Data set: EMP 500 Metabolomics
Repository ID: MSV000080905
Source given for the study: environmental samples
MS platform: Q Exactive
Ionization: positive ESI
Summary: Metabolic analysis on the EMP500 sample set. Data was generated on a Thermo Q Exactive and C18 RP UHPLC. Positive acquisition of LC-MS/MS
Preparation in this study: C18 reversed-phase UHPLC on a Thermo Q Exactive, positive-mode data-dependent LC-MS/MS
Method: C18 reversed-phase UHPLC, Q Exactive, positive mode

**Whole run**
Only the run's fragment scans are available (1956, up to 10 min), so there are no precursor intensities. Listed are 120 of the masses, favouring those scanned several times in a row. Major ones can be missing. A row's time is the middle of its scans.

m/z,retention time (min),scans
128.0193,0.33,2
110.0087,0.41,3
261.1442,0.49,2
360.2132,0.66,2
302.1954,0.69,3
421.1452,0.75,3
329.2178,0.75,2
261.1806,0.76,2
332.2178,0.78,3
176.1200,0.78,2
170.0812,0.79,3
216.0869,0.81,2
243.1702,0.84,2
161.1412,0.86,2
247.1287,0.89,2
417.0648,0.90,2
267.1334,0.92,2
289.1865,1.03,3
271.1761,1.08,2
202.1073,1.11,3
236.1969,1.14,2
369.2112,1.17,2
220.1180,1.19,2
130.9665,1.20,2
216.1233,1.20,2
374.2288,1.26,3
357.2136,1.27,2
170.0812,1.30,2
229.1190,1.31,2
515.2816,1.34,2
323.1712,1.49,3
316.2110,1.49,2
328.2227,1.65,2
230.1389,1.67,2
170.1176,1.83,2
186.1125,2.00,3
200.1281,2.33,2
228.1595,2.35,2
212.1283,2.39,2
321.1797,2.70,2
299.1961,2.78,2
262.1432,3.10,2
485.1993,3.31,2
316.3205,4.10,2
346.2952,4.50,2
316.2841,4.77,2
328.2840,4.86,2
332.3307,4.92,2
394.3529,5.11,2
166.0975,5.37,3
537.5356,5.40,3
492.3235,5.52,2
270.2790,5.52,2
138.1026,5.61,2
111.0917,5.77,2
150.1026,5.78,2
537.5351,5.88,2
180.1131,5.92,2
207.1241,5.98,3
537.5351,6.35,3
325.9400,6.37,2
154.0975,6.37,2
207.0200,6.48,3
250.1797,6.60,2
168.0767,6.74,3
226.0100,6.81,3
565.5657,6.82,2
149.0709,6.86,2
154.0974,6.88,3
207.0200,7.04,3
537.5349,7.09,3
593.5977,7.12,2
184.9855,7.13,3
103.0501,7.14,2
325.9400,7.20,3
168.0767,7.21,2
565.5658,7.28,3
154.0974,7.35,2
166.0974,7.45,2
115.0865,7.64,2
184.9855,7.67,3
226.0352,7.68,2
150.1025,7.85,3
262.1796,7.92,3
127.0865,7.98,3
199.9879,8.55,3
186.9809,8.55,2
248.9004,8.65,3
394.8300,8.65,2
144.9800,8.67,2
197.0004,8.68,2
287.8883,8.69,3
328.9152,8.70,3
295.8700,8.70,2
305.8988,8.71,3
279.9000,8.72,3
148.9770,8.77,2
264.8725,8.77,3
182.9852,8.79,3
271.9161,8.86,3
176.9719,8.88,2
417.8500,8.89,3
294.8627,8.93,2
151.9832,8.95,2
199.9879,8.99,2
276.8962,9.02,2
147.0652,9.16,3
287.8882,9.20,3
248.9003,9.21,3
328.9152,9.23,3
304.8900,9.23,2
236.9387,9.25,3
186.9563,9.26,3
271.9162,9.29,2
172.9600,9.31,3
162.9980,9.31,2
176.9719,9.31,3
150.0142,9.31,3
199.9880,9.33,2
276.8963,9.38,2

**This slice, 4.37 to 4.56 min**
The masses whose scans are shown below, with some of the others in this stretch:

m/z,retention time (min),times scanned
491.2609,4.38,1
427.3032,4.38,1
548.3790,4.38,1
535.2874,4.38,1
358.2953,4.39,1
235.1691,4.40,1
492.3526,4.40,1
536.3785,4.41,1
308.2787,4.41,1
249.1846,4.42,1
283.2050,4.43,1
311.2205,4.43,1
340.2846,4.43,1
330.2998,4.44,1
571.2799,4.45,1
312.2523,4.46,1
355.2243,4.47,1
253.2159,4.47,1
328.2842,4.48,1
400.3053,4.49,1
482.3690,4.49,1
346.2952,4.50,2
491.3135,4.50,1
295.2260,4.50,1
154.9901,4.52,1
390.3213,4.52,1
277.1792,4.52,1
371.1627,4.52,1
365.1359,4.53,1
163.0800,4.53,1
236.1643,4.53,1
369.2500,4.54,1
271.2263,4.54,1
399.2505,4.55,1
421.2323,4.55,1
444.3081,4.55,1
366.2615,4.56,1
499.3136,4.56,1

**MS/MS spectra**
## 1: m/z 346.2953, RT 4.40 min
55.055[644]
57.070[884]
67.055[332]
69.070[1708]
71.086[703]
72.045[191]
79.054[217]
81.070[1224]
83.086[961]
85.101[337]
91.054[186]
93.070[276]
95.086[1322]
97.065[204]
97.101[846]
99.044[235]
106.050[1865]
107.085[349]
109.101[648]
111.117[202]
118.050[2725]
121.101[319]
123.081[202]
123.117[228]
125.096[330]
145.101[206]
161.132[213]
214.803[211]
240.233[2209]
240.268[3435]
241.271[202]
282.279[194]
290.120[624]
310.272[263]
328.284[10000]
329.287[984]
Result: Likely formula C19H39NO4 ([M+H]+, ion C19H40NO4+).
Peak formulas, by exact mass: 55.055 = C4H7+; 57.070 = C4H9+; 69.070 = C5H9+; 71.086 = C5H11+; 81.070 = C6H9+; 83.086 = C6H11+; 95.086 = C7H11+; 97.101 = C7H13+; 106.050 = C3H8NO3+; 109.101 = C8H13+; 118.050 = C4H8NO3+; 240.233 = C15H30NO+ (loss of C4H10O3); 240.268 = C16H34N+ (loss of C3H6O4); 328.284 = C19H38NO3+ (loss of H2O)

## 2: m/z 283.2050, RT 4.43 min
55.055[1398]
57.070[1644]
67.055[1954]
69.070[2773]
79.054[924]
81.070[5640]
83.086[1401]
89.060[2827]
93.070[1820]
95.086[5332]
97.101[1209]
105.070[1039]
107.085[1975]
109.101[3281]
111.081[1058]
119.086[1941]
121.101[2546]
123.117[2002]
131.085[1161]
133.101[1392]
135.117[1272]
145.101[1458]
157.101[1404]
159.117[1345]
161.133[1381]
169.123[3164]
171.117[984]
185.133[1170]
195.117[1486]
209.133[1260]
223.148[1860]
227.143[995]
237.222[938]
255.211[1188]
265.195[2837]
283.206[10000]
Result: Ion formula probably C20H27O+.
Peak formulas, by exact mass: 55.055 = C4H7+; 57.070 = C4H9+; 67.055 = C5H7+; 69.070 = C5H9+; 79.054 = C6H7+; 81.070 = C6H9+; 83.086 = C6H11+; 93.070 = C7H9+ (loss of C13H18O); 95.086 = C7H11+ (loss of C13H16O); 97.101 = C7H13+ (loss of C13H14O); 105.070 = C8H9+ (loss of C12H18O); 107.085 = C8H11+ (loss of C12H16O); 109.101 = C8H13+ (loss of C12H14O); 111.081 = C7H11O+ (loss of C13H16); 119.086 = C9H11+ (loss of C11H16O); 121.101 = C9H13+ (loss of C11H14O); 123.117 = C9H15+ (loss of C11H12O); 131.085 = C10H11+ (loss of C10H16O); 133.101 = C10H13+ (loss of C10H14O); 135.117 = C10H15+ (loss of C10H12O); 145.101 = C11H13+ (loss of C9H14O); 157.101 = C12H13+ (loss of C8H14O); 159.117 = C12H15+ (loss of C8H12O); 161.133 = C12H17+ (loss of C8H10O); 171.117 = C13H15+ (loss of C7H12O); 185.133 = C14H17+ (loss of C6H10O); 195.117 = C15H15+ (loss of C5H12O); 209.133 = C16H17+ (loss of C4H10O); 223.148 = C17H19+ (loss of C3H8O); 227.143 = C16H19O+ (loss of C4H8); 255.211 = C19H27+ (loss of CO); 265.195 = C20H25+ (loss of H2O); 283.206 = C20H27O+ precursor

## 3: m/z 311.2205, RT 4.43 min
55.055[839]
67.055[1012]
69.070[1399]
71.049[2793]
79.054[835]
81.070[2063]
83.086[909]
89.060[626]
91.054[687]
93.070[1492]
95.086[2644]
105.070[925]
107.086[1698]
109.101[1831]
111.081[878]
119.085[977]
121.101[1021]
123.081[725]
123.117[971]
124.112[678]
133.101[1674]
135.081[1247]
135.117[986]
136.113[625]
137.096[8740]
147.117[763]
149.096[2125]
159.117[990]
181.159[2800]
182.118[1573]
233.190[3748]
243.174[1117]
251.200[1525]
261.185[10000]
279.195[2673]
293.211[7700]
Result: Likely formula C18H30O4 ([M+H]+, ion C18H31O4+).
Peak formulas, by exact mass: 55.055 = C4H7+; 67.055 = C5H7+; 69.070 = C5H9+; 71.049 = C4H7O+; 79.054 = C6H7+; 81.070 = C6H9+; 83.086 = C6H11+; 91.054 = C7H7+; 93.070 = C7H9+; 95.086 = C7H11+; 105.070 = C8H9+; 107.086 = C8H11+; 109.101 = C8H13+; 111.081 = C7H11O+; 119.085 = C9H11+ (loss of C9H20O4); 121.101 = C9H13+ (loss of C9H18O4); 123.081 = C8H11O+ (loss of C10H20O3); 123.117 = C9H15+ (loss of C9H16O4); 133.101 = C10H13+ (loss of C8H18O4); 135.081 = C9H11O+ (loss of C9H20O3); 135.117 = C10H15+ (loss of C8H16O4); 137.096 = C9H13O+ (loss of C9H18O3); 147.117 = C11H15+ (loss of C7H16O4); 149.096 = C10H13O+ (loss of C8H18O3); 159.117 = C12H15+; 181.159 = C12H21O+ (loss of C6H10O3); 233.190 = C16H25O+ (loss of C2H6O3); 243.174 = C17H23O+; 251.200 = C16H27O2+ (loss of C2H4O2); 261.185 = C17H25O2+; 279.195 = C17H27O3+ (loss of CH4O); 293.211 = C18H29O3+ (loss of H2O)

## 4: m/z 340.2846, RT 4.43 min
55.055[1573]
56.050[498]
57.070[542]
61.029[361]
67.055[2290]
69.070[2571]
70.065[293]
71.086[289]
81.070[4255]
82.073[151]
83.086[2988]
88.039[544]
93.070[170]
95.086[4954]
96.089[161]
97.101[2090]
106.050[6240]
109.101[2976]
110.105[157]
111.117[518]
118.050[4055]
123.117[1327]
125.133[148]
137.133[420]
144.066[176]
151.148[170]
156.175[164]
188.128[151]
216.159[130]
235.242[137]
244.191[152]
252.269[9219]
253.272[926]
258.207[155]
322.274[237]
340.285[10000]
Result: Ion formula C20H38NO3+; adduct and structure open.
Peak formulas, by exact mass: 55.055 = C4H7+; 56.050 = C3H6N+; 57.070 = C4H9+; 67.055 = C5H7+; 69.070 = C5H9+; 81.070 = C6H9+; 83.086 = C6H11+; 88.039 = C3H6NO2+; 95.086 = C7H11+; 97.101 = C7H13+; 106.050 = C3H8NO3+; 109.101 = C8H13+; 111.117 = C8H15+; 118.050 = C4H8NO3+; 123.117 = C9H15+; 137.133 = C10H17+; 252.269 = C17H34N+ (loss of C3H4O3); 340.285 = C20H38NO3+ precursor

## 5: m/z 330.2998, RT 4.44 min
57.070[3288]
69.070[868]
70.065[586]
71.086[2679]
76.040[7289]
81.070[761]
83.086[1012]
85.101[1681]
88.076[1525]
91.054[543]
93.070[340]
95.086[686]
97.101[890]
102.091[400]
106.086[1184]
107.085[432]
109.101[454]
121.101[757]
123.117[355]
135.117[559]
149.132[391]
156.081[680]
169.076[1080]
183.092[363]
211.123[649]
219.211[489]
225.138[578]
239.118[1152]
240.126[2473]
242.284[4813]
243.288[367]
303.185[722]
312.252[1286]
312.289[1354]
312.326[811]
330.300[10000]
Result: Likely formula C19H39NO3 ([M+H]+, ion C19H40NO3+).
Peak formulas, by exact mass: 57.070 = C4H9+; 69.070 = C5H9+; 70.065 = C4H8N+; 71.086 = C5H11+; 76.040 = C2H6NO2+; 81.070 = C6H9+; 83.086 = C6H11+; 85.101 = C6H13+; 88.076 = C4H10NO+; 91.054 = C7H7+; 93.070 = C7H9+; 95.086 = C7H11+; 97.101 = C7H13+; 102.091 = C5H12NO+; 106.086 = C4H12NO2+; 107.085 = C8H11+; 109.101 = C8H13+; 121.101 = C9H13+; 123.117 = C9H15+; 135.117 = C10H15+; 149.132 = C11H17+; 219.211 = C16H27+; 242.284 = C16H36N+ (loss of C3H4O3); 312.289 = C19H38NO2+ (loss of H2O); 330.300 = C19H40NO3+ precursor
Structure candidates for C19H39NO3 [M+H]+, most likely first: N-hexadecyl-2,3-dihydroxypropanamide, CCCCCCCCCCCCCCCCNC(=O)C(O)CO: 0.44; not listed: 0.56

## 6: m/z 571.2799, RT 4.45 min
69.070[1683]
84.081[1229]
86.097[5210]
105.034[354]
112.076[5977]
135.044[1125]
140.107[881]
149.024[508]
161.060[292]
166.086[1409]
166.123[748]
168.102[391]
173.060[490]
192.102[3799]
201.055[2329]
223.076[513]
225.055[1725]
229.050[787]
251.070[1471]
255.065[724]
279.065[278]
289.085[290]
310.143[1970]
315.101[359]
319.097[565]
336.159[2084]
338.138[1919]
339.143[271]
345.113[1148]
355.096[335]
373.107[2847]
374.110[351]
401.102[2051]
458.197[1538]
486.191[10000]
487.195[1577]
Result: Likely formula C34H38N2O6 ([M+H]+, ion C34H39N2O6+).
Peak formulas, by exact mass: 69.070 = C5H9+; 84.081 = C5H10N+; 86.097 = C5H12N+; 112.076 = C6H10NO+; 135.044 = C8H7O2+; 140.107 = C8H14NO+; 149.024 = C8H5O3+; 166.086 = C9H12NO2+; 166.123 = C10H16NO+; 173.060 = C11H9O2+; 192.102 = C11H14NO2+; 201.055 = C12H9O3+; 223.076 = C15H11O2+; 225.055 = C14H9O3+; 229.050 = C13H9O4+; 251.070 = C16H11O3+; 255.065 = C15H11O4+; 310.143 = C19H20NO3+; 319.097 = C20H15O4+; 336.159 = C21H22NO3+; 338.138 = C20H20NO4+; 345.113 = C22H17O4+; 373.107 = C23H17O5+ (loss of C11H22N2O); 401.102 = C24H17O6+ (loss of C10H22N2); 458.197 = C28H28NO5+ (loss of C6H11NO); 486.191 = C29H28NO6+ (loss of C5H11N)
Structure candidates for C34H38N2O6 [M+H]+, most likely first: O=C(C1C=CC(c2ccc3c(c2)OCO3)C(C=Cc2ccc3c(c2)OCO3)C1C(=O)N1CCCCC1)N1CCCCC1: 0.14; O=C(C1C=CC(c2ccc3c(c2)OCO3)C(C(=O)N2CCCCC2)C1C=Cc1ccc2c(c1)OCO2)N1CCCCC1: 0.05; O=C(C=CC1C(C(=O)N2CCCCC2)C(C=Cc2ccc3c(c2)OCO3)C1c1ccc2c(c1)OCO2)N1CCCCC1: 0.03; O=C(C=CC1C(C(=O)N2CCCCC2)C=CC(c2ccc3c(c2)OCO3)C1c1ccc2c(c1)OCO2)N1CCCCC1: 0.03; not listed: 0.75

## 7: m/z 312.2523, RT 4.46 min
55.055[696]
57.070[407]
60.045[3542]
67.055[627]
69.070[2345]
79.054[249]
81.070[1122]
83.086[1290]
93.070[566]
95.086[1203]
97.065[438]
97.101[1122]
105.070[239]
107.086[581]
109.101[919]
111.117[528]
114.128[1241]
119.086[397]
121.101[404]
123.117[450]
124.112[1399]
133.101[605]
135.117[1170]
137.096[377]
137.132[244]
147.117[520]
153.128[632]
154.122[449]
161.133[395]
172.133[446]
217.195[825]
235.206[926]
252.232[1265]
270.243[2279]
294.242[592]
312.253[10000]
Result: Ion formula C18H34NO3+; adduct and structure open.
Peak formulas, by exact mass: 55.055 = C4H7+; 57.070 = C4H9+; 60.045 = C2H6NO+; 67.055 = C5H7+; 69.070 = C5H9+; 79.054 = C6H7+; 81.070 = C6H9+; 83.086 = C6H11+; 93.070 = C7H9+; 95.086 = C7H11+; 97.065 = C6H9O+; 97.101 = C7H13+; 105.070 = C8H9+; 107.086 = C8H11+; 109.101 = C8H13+; 111.117 = C8H15+; 114.128 = C7H16N+ (loss of C11H18O3); 119.086 = C9H11+; 121.101 = C9H13+ (loss of C9H21NO3); 123.117 = C9H15+ (loss of C9H19NO3); 124.112 = C8H14N+ (loss of C10H20O3); 133.101 = C10H13+; 135.117 = C10H15+ (loss of C8H19NO3); 137.096 = C9H13O+ (loss of C9H21NO2); 137.132 = C10H17+ (loss of C8H17NO3); 147.117 = C11H15+; 153.128 = C10H17O+ (loss of C8H17NO2); 154.122 = C9H16NO+ (loss of C9H18O2); 161.133 = C12H17+; 172.133 = C9H18NO2+ (loss of C9H16O); 217.195 = C16H25+; 235.206 = C16H27O+ (loss of C2H7NO2); 252.232 = C16H30NO+ (loss of C2H4O2); 270.243 = C16H32NO2+ (loss of C2H2O); 294.242 = C18H32NO2+ (loss of H2O); 312.253 = C18H34NO3+ precursor

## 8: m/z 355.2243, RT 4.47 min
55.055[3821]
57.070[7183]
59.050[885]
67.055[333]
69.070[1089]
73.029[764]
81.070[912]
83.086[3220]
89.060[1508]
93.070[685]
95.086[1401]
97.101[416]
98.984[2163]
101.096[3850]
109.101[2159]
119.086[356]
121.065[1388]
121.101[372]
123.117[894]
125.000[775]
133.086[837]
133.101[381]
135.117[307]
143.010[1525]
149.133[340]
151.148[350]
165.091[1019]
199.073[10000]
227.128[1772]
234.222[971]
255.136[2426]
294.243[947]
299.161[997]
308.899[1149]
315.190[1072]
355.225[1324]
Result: Likely formula C16H35O6P ([M+H]+, ion C16H36O6P+).
Peak formulas, by exact mass: 55.055 = C4H7+; 57.070 = C4H9+; 59.050 = C3H7O+; 69.070 = C5H9+; 73.029 = C3H5O2+; 81.070 = C6H9+; 83.086 = C6H11+; 89.060 = C4H9O2+; 93.070 = C7H9+; 95.086 = C7H11+; 97.101 = C7H13+; 98.984 = H4O4P+; 101.096 = C6H13O+; 109.101 = C8H13+; 121.065 = C8H9O+; 123.117 = C9H15+; 125.000 = C2H6O4P+; 133.086 = C6H13O3+; 143.010 = C2H8O5P+; 165.091 = C10H13O2+; 199.073 = C6H16O5P+ (loss of C10H20O); 255.136 = C10H24O5P+ (loss of C6H12O); 299.161 = C12H28O6P+ (loss of C4H8); 355.225 = C16H36O6P+ precursor
Structure candidates for C16H35O6P [M+H]+, most likely first: CCCCOCCOP(=O)(OCCCC)OCCOCCCC (in silico): 0.21; not listed: 0.79

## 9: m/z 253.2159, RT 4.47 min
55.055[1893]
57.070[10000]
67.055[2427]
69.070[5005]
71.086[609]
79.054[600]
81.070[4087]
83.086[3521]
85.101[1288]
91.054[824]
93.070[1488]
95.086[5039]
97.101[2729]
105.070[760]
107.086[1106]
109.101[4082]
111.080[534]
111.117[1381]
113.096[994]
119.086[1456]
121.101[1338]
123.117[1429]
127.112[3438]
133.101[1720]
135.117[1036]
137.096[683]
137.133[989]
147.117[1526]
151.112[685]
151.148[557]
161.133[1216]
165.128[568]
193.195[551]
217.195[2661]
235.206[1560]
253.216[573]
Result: Ion formula C16H29O2+; adduct and structure open.
Peak formulas, by exact mass: 55.055 = C4H7+ (loss of C12H22O2); 57.070 = C4H9+ (loss of C12H20O2); 67.055 = C5H7+ (loss of C11H22O2); 69.070 = C5H9+ (loss of C11H20O2); 71.086 = C5H11+ (loss of C11H18O2); 79.054 = C6H7+ (loss of C10H22O2); 81.070 = C6H9+ (loss of C10H20O2); 83.086 = C6H11+ (loss of C10H18O2); 85.101 = C6H13+ (loss of C10H16O2); 91.054 = C7H7+; 93.070 = C7H9+ (loss of C9H20O2); 95.086 = C7H11+ (loss of C9H18O2); 97.101 = C7H13+ (loss of C9H16O2); 105.070 = C8H9+; 107.086 = C8H11+ (loss of C8H18O2); 109.101 = C8H13+ (loss of C8H16O2); 111.080 = C7H11O+ (loss of C9H18O); 111.117 = C8H15+ (loss of C8H14O2); 113.096 = C7H13O+ (loss of C9H16O); 119.086 = C9H11+; 121.101 = C9H13+ (loss of C7H16O2); 123.117 = C9H15+ (loss of C7H14O2); 127.112 = C8H15O+ (loss of C8H14O); 133.101 = C10H13+; 135.117 = C10H15+ (loss of C6H14O2); 137.096 = C9H13O+ (loss of C7H16O); 137.133 = C10H17+ (loss of C6H12O2); 151.112 = C10H15O+ (loss of C6H14O); 151.148 = C11H19+ (loss of C5H10O2); 165.128 = C11H17O+ (loss of C5H12O); 193.195 = C14H25+ (loss of C2H4O2); 217.195 = C16H25+ (loss of 2 H2O); 235.206 = C16H27O+ (loss of H2O); 253.216 = C16H29O2+ precursor

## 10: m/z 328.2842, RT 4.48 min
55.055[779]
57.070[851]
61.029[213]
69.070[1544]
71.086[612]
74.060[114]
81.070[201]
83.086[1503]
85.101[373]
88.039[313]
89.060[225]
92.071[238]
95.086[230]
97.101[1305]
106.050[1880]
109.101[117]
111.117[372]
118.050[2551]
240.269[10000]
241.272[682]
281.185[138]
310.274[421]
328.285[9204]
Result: Comes out with scan 1, and the two masses fit one molecule, C19H39NO4, as [M+H]+ there and [M+H-H2O]+ here. So this ion is probably C19H38NO3+.
Peak formulas, by exact mass: 55.055 = C4H7+; 57.070 = C4H9+; 69.070 = C5H9+; 71.086 = C5H11+; 83.086 = C6H11+; 97.101 = C7H13+; 106.050 = C3H8NO3+; 118.050 = C4H8NO3+; 240.269 = C16H34N+ (loss of C3H4O3); 310.274 = C19H36NO2+ (loss of H2O); 328.285 = C19H38NO3+ precursor

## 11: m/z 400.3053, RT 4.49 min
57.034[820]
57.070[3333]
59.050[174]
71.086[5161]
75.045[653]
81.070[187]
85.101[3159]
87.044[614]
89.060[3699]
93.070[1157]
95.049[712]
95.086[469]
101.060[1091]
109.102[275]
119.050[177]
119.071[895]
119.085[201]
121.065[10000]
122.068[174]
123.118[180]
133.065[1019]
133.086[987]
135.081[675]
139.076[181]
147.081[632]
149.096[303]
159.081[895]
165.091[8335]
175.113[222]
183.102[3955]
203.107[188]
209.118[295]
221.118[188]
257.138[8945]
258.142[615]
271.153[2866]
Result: Likely formula C22H38O5 ([M+NH4]+, ion C22H42NO5+).
Peak formulas, by exact mass: 57.034 = C3H5O+; 57.070 = C4H9+; 71.086 = C5H11+; 75.045 = C3H7O2+; 85.101 = C6H13+; 87.044 = C4H7O2+; 93.070 = C7H9+; 95.049 = C6H7O+; 95.086 = C7H11+; 101.060 = C5H9O2+; 119.071 = C5H11O3+; 121.065 = C8H9O+; 133.065 = C9H9O+; 135.081 = C9H11O+; 147.081 = C10H11O+; 159.081 = C11H11O+; 165.091 = C10H13O2+; 183.102 = C10H15O3+; 257.138 = C13H21O5+ (loss of C9H21N); 271.153 = C14H23O5+ (loss of C8H19N)

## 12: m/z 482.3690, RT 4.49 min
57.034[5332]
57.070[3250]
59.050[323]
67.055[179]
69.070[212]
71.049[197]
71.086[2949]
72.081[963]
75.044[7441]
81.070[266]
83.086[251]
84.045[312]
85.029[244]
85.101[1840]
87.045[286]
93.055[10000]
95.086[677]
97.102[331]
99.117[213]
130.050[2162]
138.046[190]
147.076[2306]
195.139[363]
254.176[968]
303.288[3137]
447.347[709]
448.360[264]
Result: Tentative formulas, best first: C24H52NO8+ 0.66. If C24H52NO8+: fragment formulas: 303.288 C18H39O3+, 254.176 C14H24NO3+, 95.086 C7H11+, 93.055 C3H9O3+, 85.101 C6H13+, 75.044 C3H7O2+, 71.086 C5H11+, 57.070 C4H9+, 57.034 C3H5O+. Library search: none.

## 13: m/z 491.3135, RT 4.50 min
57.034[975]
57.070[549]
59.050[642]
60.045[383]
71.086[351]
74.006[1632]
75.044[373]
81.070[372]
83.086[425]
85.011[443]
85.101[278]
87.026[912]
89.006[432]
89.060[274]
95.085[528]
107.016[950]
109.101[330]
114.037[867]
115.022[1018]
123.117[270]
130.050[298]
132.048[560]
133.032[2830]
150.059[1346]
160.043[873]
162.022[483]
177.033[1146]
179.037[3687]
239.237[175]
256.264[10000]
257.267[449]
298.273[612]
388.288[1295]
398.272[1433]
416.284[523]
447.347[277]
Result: Likely formula C24H46N2O6S ([M+H]+, ion C24H47N2O6S+). Likely class: Carboxylic acids and derivatives.
Peak formulas, by exact mass: 57.034 = C3H5O+; 57.070 = C4H9+; 59.050 = C3H7O+; 74.006 = C2H4NS+; 83.086 = C6H11+; 85.011 = C4H5S+; 87.026 = C4H7S+; 89.006 = C3H5OS+; 95.085 = C7H11+; 107.016 = C3H7O2S+; 114.037 = C5H8NS+; 115.022 = C5H7OS+; 132.048 = C5H10NOS+; 133.032 = C5H9O2S+; 150.059 = C5H12NO2S+; 160.043 = C6H10NO2S+; 162.022 = C5H8NO3S+; 179.037 = C6H11O4S+; 256.264 = C16H34NO+; 298.273 = C18H36NO2+ (loss of C6H11NO4S); 388.288 = C21H42NO3S+ (loss of C3H5NO3); 398.272 = C22H40NO3S+ (loss of C2H7NO3); 416.284 = C22H42NO4S+ (loss of C2H5NO2)
Structure candidates for C24H46N2O6S [M+H]+, most likely first: CCCCCCCCCCCCCCCC(=O)NC(CSCC(O)CO)C(=O)NCC(=O)O (in silico): 0.21; not listed: 0.79

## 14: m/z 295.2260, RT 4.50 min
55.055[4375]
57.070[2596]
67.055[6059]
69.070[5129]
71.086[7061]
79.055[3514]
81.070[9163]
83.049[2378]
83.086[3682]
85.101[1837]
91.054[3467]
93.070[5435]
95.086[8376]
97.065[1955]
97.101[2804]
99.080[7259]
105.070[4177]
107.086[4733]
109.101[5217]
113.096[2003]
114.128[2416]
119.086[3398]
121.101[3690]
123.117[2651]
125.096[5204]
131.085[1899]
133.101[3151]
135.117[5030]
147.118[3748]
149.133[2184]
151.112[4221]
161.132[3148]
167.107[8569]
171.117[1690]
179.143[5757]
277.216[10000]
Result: Likely formula C18H30O3 ([M+H]+, ion C18H31O3+).
Peak formulas, by exact mass: 55.055 = C4H7+; 57.070 = C4H9+; 67.055 = C5H7+; 69.070 = C5H9+; 71.086 = C5H11+; 79.055 = C6H7+; 81.070 = C6H9+; 83.049 = C5H7O+; 83.086 = C6H11+; 85.101 = C6H13+; 91.054 = C7H7+; 93.070 = C7H9+; 95.086 = C7H11+; 97.065 = C6H9O+ (loss of C12H22O2); 97.101 = C7H13+ (loss of C11H18O3); 99.080 = C6H11O+ (loss of C12H20O2); 105.070 = C8H9+ (loss of C10H22O3); 107.086 = C8H11+ (loss of C10H20O3); 109.101 = C8H13+ (loss of C10H18O3); 113.096 = C7H13O+ (loss of C11H18O2); 119.086 = C9H11+ (loss of C9H20O3); 121.101 = C9H13+ (loss of C9H18O3); 123.117 = C9H15+ (loss of C9H16O3); 125.096 = C8H13O+ (loss of C10H18O2); 131.085 = C10H11+; 133.101 = C10H13+ (loss of C8H18O3); 135.117 = C10H15+ (loss of C8H16O3); 147.118 = C11H15+ (loss of C7H16O3); 149.133 = C11H17+ (loss of C7H14O3); 151.112 = C10H15O+ (loss of C8H16O2); 161.132 = C12H17+ (loss of C6H14O3); 167.107 = C10H15O2+ (loss of C8H16O); 179.143 = C12H19O+ (loss of C6H12O2); 277.216 = C18H29O2+ (loss of H2O)

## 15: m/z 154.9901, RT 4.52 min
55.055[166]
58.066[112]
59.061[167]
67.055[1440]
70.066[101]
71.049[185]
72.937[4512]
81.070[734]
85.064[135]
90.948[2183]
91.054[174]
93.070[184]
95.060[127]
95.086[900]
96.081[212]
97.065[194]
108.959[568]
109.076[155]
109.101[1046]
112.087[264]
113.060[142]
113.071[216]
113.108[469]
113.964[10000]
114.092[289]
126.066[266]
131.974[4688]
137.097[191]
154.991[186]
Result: Reads as inorganic or metal-containing ion.

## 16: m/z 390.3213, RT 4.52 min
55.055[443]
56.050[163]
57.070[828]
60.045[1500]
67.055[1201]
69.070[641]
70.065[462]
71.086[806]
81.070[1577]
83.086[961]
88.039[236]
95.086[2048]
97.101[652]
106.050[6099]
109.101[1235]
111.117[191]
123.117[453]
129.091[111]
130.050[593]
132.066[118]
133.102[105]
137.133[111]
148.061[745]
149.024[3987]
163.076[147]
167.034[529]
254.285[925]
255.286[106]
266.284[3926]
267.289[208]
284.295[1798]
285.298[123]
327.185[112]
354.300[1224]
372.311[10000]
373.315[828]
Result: A weak lead: Cer 21:0;O4, C21H43NO5, [M+H]+.
Peak formulas, by exact mass: 55.055 = C4H7+; 57.070 = C4H9+; 60.045 = C2H6NO+; 67.055 = C5H7+; 69.070 = C5H9+; 70.065 = C4H8N+; 71.086 = C5H11+; 81.070 = C6H9+; 83.086 = C6H11+; 95.086 = C7H11+; 97.101 = C7H13+; 106.050 = C3H8NO3+; 109.101 = C8H13+; 123.117 = C9H15+; 130.050 = C5H8NO3+; 148.061 = C5H10NO4+; 254.285 = C17H36N+ (loss of C4H8O5); 266.284 = C18H36N+ (loss of C3H8O5); 284.295 = C18H38NO+ (loss of C3H6O4); 354.300 = C21H40NO3+ (loss of 2 H2O); 372.311 = C21H42NO4+ (loss of H2O)

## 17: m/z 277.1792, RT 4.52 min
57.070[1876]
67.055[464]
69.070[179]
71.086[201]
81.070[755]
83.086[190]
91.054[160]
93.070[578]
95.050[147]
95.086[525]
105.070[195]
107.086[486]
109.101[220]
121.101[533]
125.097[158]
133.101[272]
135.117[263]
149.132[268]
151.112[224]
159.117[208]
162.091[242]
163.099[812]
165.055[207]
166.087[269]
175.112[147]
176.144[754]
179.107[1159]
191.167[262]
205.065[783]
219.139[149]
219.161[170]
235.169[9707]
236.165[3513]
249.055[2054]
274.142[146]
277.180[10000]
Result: Ion formula C17H25O3+; adduct and structure open.
Peak formulas, by exact mass: 57.070 = C4H9+; 67.055 = C5H7+; 81.070 = C6H9+ (loss of C11H16O3); 93.070 = C7H9+ (loss of C10H16O3); 95.086 = C7H11+ (loss of C10H14O3); 107.086 = C8H11+ (loss of C9H14O3); 121.101 = C9H13+ (loss of C8H12O3); 179.107 = C11H15O2+ (loss of C6H10O); 235.169 = C15H23O2+ (loss of C2H2O); 277.180 = C17H25O3+ precursor
Structure candidates for C17H24O3 [M+H]+, most likely first: (2,6-ditert-butyl-4-formylphenyl) acetate, CC(=O)Oc1c(C(C)(C)C)cc(C=O)cc1C(C)(C)C: 0.37; (3,6-ditert-butyl-2-formylphenyl) acetate, CC(=O)Oc1c(C(C)(C)C)ccc(C(C)(C)C)c1C=O: 0.05; (2,4-ditert-butyl-6-formylphenyl) acetate, CC(=O)Oc1c(C=O)cc(C(C)(C)C)cc1C(C)(C)C: 0.04; not listed: 0.54

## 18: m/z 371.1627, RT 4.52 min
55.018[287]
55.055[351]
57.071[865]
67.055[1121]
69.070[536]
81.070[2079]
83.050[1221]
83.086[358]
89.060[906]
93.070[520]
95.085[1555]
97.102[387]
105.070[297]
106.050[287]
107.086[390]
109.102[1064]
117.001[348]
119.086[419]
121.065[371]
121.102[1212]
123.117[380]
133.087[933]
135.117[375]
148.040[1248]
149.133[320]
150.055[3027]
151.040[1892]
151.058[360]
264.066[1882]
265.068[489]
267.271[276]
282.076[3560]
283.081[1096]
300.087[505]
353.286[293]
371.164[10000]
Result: Small ions: 149.133 C11H17+, 135.117 C10H15+, 133.087 C6H13O3+, 123.117 C9H15+, 121.102 C9H13+, 121.065 C8H9O+, 119.086 C9H11+, 109.102 C8H13+, 107.086 C8H11+, 106.050 C3H8NO3+, 105.070 C8H9+, 97.102 C7H13+, 95.085 C7H11+, 93.070 C7H9+, 89.060 C4H9O2+, 83.086 C6H11+, 83.050 C5H7O+, 81.070 C6H9+, 69.070 C5H9+, 67.055 C5H7+, 57.071 C4H9+, 55.055 C4H7+, 55.018 C3H3O+. Commonly read as 133.087 (polyethylene glycol unit), 89.060 (polyethylene glycol unit), though other structures fit. No formula scored well. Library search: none.

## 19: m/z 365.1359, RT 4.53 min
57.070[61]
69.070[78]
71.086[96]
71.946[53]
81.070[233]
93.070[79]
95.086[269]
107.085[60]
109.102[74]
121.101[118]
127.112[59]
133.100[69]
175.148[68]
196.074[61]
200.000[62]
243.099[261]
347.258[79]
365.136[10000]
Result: Ion formula probably C20H22NaO5+.
Peak formulas, by exact mass: 57.070 = C4H9+; 69.070 = C5H9+; 71.086 = C5H11+; 81.070 = C6H9+; 93.070 = C7H9+; 95.086 = C7H11+; 107.085 = C8H11+; 109.102 = C8H13+; 121.101 = C9H13+; 127.112 = C8H15O+; 133.100 = C10H13+; 175.148 = C13H19+ (loss of C7H3NaO5); 243.099 = C13H16NaO3+ (loss of C7H6O2); 365.136 = C20H22NaO5+ precursor

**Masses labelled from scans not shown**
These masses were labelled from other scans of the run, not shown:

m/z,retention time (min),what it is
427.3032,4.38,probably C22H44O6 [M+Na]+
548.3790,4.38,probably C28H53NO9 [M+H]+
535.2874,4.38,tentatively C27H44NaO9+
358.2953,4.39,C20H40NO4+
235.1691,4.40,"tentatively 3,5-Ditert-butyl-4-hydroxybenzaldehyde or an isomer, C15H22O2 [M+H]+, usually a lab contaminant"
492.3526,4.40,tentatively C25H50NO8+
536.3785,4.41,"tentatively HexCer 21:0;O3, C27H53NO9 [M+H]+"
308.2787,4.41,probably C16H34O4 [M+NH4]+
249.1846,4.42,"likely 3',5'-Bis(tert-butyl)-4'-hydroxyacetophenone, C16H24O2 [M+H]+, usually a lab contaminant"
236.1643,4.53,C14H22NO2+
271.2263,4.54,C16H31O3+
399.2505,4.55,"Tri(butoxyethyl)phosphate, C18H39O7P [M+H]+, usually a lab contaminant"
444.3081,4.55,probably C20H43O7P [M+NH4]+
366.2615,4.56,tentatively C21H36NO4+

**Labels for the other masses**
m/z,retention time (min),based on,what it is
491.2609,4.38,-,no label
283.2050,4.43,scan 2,tentatively C20H27O+
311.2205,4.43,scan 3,probably C18H30O4 [M+H]+
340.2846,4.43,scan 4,C20H38NO3+
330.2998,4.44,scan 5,probably C19H39NO3 [M+H]+
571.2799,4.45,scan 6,probably C34H38N2O6 [M+H]+
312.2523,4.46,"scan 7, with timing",probably [M+NH4]+ of the molecule that gives 295.2260 (C18H30O3)
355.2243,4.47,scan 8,probably C16H35O6P [M+H]+
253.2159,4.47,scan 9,C16H29O2+
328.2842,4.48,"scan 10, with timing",probably [M+H-H2O]+ of the molecule that gives 346.2952 (C19H39NO4)
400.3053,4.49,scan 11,probably C22H38O5 [M+NH4]+
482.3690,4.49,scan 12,no label
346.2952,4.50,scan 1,probably C19H39NO4 [M+H]+
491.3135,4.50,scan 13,probably C24H46N2O6S [M+H]+
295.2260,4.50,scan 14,probably C18H30O3 [M+H]+
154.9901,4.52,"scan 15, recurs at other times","probably an inorganic or metal-containing ion (perhaps background, or a peak's tail)"
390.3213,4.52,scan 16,"tentatively Cer 21:0;O4, C21H43NO5 [M+H]+"
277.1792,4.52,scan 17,C17H25O3+
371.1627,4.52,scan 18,no label
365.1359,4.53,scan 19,tentatively C20H22NaO5+
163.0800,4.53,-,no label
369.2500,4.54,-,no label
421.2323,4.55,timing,"probably [M+Na]+ of the molecule that gives 399.2505 (Tri(butoxyethyl)phosphate), usually a lab contaminant"
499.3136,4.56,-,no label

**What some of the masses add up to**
- At 4.50 min, 2 masses probably come from one molecule, C19H39NO4: 346.2952 [M+H]+ and 328.2842 [M+H-H2O]+.
- At 4.50 min, 2 masses probably come from one molecule, C18H30O3: 295.2260 [M+H]+ and 312.2523 [M+NH4]+.
- At 4.55 min, 2 masses probably come from one molecule, Tri(butoxyethyl)phosphate (C18H39O7P), usually a lab contaminant: 399.2505 [M+H]+ and 421.2323 [M+Na]+.